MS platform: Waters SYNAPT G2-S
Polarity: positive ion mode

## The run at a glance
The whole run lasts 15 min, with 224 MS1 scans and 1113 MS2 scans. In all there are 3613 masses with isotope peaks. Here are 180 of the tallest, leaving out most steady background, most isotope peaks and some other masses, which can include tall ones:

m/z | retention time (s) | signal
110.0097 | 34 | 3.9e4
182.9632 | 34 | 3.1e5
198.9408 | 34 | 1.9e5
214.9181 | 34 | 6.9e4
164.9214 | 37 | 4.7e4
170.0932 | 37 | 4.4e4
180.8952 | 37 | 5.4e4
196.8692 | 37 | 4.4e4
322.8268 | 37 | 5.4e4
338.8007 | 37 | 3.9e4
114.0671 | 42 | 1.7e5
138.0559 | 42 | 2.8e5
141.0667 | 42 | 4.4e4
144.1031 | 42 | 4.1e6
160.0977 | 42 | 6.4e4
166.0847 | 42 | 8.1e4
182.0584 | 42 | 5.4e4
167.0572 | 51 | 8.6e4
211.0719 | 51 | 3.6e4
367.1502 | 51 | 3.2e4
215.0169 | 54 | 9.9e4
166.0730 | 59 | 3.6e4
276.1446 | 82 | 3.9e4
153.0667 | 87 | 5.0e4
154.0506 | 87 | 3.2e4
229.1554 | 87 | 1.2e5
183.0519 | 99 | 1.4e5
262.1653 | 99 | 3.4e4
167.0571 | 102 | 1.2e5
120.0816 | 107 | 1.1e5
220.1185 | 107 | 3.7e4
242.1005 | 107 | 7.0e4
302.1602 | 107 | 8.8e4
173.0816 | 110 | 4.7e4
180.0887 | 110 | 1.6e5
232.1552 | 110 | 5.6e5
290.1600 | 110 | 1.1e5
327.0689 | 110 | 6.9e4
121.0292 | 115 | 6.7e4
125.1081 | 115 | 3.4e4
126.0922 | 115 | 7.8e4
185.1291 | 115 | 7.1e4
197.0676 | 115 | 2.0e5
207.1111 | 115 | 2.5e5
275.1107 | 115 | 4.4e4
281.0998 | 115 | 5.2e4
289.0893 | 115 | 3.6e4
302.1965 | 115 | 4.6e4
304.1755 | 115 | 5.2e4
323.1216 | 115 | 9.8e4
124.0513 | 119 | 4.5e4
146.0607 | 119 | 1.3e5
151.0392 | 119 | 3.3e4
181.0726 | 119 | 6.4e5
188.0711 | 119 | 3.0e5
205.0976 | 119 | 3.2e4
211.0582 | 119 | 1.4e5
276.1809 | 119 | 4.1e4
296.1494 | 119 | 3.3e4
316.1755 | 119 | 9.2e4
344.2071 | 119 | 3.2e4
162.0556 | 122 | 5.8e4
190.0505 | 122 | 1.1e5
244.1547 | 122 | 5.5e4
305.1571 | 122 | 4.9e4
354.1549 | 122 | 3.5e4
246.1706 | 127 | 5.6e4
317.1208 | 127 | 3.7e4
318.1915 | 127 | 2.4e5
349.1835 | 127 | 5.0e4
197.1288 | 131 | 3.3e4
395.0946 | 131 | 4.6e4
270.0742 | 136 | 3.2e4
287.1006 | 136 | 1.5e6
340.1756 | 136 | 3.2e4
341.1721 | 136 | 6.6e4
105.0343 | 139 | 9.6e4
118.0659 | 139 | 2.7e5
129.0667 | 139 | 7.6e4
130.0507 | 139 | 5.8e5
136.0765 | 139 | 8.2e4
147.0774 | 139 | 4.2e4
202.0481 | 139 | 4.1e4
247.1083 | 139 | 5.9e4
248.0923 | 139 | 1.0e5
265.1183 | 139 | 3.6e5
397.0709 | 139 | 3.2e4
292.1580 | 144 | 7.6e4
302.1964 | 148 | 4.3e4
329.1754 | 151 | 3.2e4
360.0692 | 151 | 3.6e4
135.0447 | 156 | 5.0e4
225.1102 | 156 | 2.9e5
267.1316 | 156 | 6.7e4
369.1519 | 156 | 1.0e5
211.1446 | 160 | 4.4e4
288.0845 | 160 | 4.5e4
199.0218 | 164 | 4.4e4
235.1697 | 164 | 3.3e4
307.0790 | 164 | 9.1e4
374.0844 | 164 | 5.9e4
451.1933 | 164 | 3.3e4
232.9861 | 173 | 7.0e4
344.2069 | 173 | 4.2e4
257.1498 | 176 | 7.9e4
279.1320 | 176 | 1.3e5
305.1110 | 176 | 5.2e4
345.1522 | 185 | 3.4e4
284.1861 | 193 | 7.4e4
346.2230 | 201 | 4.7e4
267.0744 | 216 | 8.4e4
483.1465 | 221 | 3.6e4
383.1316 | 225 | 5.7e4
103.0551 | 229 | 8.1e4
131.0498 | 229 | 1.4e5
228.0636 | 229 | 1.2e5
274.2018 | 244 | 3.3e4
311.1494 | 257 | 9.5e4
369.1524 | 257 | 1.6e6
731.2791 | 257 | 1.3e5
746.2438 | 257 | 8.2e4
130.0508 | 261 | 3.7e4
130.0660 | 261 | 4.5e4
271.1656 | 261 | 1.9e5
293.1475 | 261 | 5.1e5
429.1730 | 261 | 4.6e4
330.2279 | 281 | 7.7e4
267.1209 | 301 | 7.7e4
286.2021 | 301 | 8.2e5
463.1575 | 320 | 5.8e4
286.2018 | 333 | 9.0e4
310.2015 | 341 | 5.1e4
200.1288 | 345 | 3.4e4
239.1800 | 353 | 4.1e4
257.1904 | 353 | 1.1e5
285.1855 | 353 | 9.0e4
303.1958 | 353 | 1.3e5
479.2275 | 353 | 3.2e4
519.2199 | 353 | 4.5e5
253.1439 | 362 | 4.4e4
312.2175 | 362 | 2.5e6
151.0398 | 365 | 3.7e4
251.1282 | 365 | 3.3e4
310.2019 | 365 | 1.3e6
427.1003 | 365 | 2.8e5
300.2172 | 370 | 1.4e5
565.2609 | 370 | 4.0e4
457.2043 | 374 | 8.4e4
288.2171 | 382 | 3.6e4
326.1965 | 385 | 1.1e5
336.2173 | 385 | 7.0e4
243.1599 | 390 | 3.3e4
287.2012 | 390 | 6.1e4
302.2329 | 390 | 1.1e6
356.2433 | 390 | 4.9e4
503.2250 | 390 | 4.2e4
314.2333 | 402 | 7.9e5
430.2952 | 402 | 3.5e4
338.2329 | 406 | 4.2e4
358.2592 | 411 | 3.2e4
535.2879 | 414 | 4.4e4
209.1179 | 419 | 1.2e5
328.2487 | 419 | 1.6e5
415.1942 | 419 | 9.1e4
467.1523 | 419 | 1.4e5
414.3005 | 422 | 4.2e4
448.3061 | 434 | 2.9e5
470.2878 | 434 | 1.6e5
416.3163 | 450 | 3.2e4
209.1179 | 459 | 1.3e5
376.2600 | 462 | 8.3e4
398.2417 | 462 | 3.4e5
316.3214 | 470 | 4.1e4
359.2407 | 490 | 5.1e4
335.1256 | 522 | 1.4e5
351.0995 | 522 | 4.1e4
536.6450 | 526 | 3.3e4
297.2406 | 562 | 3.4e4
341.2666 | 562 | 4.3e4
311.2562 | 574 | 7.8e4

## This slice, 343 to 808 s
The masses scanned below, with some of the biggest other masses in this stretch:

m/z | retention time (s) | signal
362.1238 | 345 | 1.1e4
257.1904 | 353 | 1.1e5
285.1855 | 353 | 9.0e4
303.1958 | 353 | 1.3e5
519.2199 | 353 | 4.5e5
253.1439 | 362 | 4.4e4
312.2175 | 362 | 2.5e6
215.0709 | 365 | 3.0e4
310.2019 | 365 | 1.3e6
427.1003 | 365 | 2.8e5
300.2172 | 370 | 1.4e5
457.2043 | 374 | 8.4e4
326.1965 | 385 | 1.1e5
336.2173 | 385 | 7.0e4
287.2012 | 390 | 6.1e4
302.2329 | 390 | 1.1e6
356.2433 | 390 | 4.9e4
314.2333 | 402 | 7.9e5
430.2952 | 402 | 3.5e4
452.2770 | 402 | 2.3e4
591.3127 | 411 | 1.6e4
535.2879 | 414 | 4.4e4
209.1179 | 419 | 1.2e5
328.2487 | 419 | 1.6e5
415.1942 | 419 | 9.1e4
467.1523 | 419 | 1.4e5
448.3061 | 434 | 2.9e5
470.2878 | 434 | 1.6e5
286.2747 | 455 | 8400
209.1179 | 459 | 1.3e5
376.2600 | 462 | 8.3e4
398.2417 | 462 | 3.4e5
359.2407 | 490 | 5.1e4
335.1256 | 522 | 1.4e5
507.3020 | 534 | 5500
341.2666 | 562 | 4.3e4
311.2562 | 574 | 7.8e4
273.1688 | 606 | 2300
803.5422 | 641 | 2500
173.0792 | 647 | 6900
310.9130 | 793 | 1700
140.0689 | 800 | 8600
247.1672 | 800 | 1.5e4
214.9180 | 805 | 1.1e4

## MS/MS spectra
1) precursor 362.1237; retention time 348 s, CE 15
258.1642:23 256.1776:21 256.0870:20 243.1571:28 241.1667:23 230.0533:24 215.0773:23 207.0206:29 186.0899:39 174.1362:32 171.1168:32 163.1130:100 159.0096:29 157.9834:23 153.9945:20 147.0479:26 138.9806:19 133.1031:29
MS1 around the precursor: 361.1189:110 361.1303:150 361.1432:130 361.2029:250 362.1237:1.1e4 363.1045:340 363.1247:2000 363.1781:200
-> Ion formula C18H20NO7+; adduct and structure open. This scan alone may not settle the call. Some main peaks are unassigned, so the spectrum may be mixed.

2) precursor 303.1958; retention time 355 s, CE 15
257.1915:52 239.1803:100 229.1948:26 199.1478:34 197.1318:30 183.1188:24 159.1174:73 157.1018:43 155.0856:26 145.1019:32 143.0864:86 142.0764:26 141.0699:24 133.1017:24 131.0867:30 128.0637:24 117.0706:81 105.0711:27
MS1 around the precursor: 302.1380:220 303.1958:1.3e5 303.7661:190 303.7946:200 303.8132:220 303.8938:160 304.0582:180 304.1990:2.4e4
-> Level 3: related to the [M+H-H2O]+ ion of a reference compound, CC1C(=O)CC2C3CCC(C(=O)O)C12CC3(C)CO, with +C4H6 (+54.0470 Da). Ion formula C19H27O3+. The link is tentative.
Fragment ions:
- 105.0711: C8H9+
- 117.0706: C9H9+
- 131.0867: C10H11+
- 133.1017: C10H13+
- 141.0699: C11H9+
- 143.0864: C11H11+
- 145.1019: C11H13+
- 155.0856: C12H11+
- 157.1018: C12H13+
- 159.1174: C12H15+
- 197.1318: C15H17+
- 199.1478: C15H19+
- 229.1948: C17H25+ loss of C2H2O3
- 239.1803: C18H23+ loss of CH2O2 + H2O
- 257.1915: C18H25O+ loss of CH2O2

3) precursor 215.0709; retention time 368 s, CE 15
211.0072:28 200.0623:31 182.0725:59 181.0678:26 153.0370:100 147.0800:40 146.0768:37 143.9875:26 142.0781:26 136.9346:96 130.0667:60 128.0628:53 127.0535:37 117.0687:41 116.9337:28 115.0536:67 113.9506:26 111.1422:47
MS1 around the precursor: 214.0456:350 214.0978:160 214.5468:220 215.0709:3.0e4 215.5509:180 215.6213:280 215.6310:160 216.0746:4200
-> Tentative composition C13H11O3+. This scan alone may not settle the call. Some main peaks are unassigned, so the spectrum may be mixed.

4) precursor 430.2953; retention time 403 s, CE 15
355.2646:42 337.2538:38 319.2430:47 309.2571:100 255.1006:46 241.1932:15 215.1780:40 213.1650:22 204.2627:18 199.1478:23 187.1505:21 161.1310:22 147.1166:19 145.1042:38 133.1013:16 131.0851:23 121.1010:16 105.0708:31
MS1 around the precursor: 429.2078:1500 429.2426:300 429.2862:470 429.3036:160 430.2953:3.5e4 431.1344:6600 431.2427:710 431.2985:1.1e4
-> Ion formula C26H40NO4+; adduct and structure open. (p = 0.94). Likely class: Steroids and steroid derivatives.
Fragment ions:
- 105.0708: C8H9+
- 121.1010: C9H13+
- 131.0851: C10H11+
- 133.1013: C10H13+
- 147.1166: C11H15+
- 199.1478: C15H19+
- 213.1650: C16H21+
- 215.1780: C16H23+
- 241.1932: C18H25+
- 309.2571: C23H33+
- 319.2430: C24H31+
- 337.2538: C24H33O+ loss of C2H7NO3
- 355.2646: C24H35O2+ loss of C2H5NO2

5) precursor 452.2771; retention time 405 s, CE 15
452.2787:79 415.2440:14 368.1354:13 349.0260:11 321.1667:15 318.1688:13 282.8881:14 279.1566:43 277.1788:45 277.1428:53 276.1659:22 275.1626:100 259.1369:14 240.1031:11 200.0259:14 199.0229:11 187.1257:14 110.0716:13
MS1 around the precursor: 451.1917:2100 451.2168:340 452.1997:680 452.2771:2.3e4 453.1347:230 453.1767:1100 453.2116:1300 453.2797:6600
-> Ion formula C26H39NNaO4+; adduct and structure open. This ion alone may not settle the call. (p = 0.92).
Fragment ions:
- 240.1031: C15H14NO2+
- 279.1566: C14H24NaO4+
- 452.2787: precursor

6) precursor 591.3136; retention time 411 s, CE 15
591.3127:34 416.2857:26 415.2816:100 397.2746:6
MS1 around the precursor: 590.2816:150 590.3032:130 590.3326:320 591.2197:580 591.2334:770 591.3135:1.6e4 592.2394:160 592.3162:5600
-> [M+Na]+ of C30H48O10; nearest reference CC(CCC(=O)O)C1CCC2C3CCC4CC(OC5OC(C(=O)O)C(O)C(O)C5O)CCC4(C)C3CC(O)C12C, or a close isomer.
Fragment ions:
- 415.2816: C24H40NaO4+
- 591.3127: precursor

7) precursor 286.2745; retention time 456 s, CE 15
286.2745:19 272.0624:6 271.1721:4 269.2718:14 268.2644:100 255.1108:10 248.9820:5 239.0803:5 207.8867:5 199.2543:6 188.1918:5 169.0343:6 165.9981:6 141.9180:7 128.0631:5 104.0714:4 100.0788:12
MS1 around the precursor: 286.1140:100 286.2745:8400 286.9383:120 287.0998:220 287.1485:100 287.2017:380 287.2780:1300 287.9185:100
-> Ion formula C17H36NO2+; adduct and structure open. (p = 0.97).
Fragment ions:
- 104.0714: C4H10NO2+
- 268.2644: C17H34NO+ loss of H2O
- 286.2745: precursor

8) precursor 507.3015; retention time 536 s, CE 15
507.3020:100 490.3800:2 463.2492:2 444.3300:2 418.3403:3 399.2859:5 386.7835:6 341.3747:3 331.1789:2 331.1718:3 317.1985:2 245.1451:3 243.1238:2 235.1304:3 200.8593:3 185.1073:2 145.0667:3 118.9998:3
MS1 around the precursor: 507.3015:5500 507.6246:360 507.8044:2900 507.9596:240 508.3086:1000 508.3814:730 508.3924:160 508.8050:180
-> Unassigned.

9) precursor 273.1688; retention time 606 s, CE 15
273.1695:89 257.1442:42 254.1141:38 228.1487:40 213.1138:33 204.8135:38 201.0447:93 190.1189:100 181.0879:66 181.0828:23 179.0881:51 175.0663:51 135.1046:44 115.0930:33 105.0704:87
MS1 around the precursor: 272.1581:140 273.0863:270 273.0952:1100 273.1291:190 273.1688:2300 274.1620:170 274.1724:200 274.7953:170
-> Losses from the precursor: CH3NO to 228.1487. Fragments with one fitting formula: 105.0704 C8H9+. The spectrum may be mixed.

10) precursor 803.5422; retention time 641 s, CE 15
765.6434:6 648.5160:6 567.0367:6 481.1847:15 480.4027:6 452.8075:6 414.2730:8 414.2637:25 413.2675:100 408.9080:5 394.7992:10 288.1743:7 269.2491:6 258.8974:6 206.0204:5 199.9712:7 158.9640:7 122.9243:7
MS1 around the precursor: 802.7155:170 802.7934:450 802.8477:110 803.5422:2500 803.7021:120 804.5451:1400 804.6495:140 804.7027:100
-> Tentative composition C48H76NaO8+. (p = 0.54).
Fragment ions:
- 269.2491: C17H33O2+
- 481.1847: C25H30NaO8+

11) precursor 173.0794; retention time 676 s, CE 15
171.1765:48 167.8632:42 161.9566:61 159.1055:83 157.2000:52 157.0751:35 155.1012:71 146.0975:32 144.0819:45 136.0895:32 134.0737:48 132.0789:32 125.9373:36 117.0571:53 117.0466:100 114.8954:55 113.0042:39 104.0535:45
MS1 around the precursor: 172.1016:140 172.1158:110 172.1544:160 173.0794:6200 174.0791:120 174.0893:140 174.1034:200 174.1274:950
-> No annotation.

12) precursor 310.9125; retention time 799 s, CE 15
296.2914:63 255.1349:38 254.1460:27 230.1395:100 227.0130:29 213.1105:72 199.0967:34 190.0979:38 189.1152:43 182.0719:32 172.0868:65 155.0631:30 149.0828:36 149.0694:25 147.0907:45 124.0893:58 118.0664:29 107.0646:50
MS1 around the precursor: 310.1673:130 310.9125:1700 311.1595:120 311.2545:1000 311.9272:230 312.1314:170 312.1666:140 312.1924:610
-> Not annotated. The spectrum may be mixed.

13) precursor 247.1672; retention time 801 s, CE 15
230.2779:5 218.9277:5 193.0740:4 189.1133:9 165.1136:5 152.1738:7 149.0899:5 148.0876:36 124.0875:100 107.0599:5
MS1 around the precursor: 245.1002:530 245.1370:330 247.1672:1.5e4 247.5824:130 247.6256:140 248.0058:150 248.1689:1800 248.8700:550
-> Ion formula C12H19N6+; adduct and structure open. This scan alone may not settle the call. (p = 0.97).
Fragment ions:
- 107.0599: C6H7N2+
- 124.0875: C6H10N3+
- 148.0876: C8H10N3+ loss of C4H9N3
- 165.1136: C8H13N4+ loss of C4H6N2
- 189.1133: C10H13N4+ loss of C2H6N2

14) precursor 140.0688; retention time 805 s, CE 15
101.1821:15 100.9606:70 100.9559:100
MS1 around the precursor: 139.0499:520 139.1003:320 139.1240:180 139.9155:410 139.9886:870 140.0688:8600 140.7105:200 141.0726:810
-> Reads as inorganic or metal-containing ion. This scan alone may not settle the call. (p = 0.78)

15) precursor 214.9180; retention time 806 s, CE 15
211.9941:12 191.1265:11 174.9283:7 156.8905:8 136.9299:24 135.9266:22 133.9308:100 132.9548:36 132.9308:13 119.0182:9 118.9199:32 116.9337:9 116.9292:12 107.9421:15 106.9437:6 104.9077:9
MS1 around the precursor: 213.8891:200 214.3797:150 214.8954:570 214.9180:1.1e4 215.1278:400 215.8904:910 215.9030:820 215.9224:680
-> Reads as inorganic or metal-containing ion. This scan alone may not settle the call. (p = 0.78)

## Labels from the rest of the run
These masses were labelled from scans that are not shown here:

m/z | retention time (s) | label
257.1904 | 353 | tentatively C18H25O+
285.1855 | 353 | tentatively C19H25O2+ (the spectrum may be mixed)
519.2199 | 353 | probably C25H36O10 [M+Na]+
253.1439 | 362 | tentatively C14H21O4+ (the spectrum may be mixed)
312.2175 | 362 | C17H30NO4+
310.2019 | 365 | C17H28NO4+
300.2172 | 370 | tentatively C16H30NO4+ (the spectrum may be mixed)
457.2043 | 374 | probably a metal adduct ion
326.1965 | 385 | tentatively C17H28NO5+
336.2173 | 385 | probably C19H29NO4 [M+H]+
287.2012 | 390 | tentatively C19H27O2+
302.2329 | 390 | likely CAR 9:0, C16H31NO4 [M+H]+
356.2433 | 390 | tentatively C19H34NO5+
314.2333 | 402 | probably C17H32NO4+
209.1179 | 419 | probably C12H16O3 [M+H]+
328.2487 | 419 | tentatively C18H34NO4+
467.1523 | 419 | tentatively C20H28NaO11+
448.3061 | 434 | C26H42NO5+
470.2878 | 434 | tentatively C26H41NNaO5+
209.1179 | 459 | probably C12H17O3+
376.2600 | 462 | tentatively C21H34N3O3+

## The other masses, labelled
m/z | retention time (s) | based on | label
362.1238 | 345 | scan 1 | probably C18H20NO7+ (the spectrum may be mixed)
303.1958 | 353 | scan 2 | C19H27O3+
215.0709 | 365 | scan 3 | tentatively C13H11O3+ (the spectrum may be mixed)
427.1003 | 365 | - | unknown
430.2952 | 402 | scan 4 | C26H40NO4+
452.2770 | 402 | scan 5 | probably C26H39NNaO4+
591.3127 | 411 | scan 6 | tentatively CC(CCC(=O)O)C1CCC2C3CCC4CC(OC5OC(C(=O)O)C(O)C(O)C5O)CCC4(C)C3CC(O)C12C or an isomer, C30H48O10 [M+Na]+
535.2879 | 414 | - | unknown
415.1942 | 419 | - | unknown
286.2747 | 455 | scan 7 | C17H36NO2+
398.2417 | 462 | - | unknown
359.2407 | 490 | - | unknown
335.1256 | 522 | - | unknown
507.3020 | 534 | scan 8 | unknown
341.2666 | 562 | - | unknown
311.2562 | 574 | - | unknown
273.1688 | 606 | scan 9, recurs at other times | unknown (perhaps background, or a peak's tail)
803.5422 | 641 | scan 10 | tentatively C48H76NaO8+
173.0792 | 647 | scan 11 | unknown
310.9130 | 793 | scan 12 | unknown
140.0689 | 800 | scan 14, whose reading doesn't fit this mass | unknown
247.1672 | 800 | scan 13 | probably C12H19N6+
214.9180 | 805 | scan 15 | probably an inorganic or metal-containing ion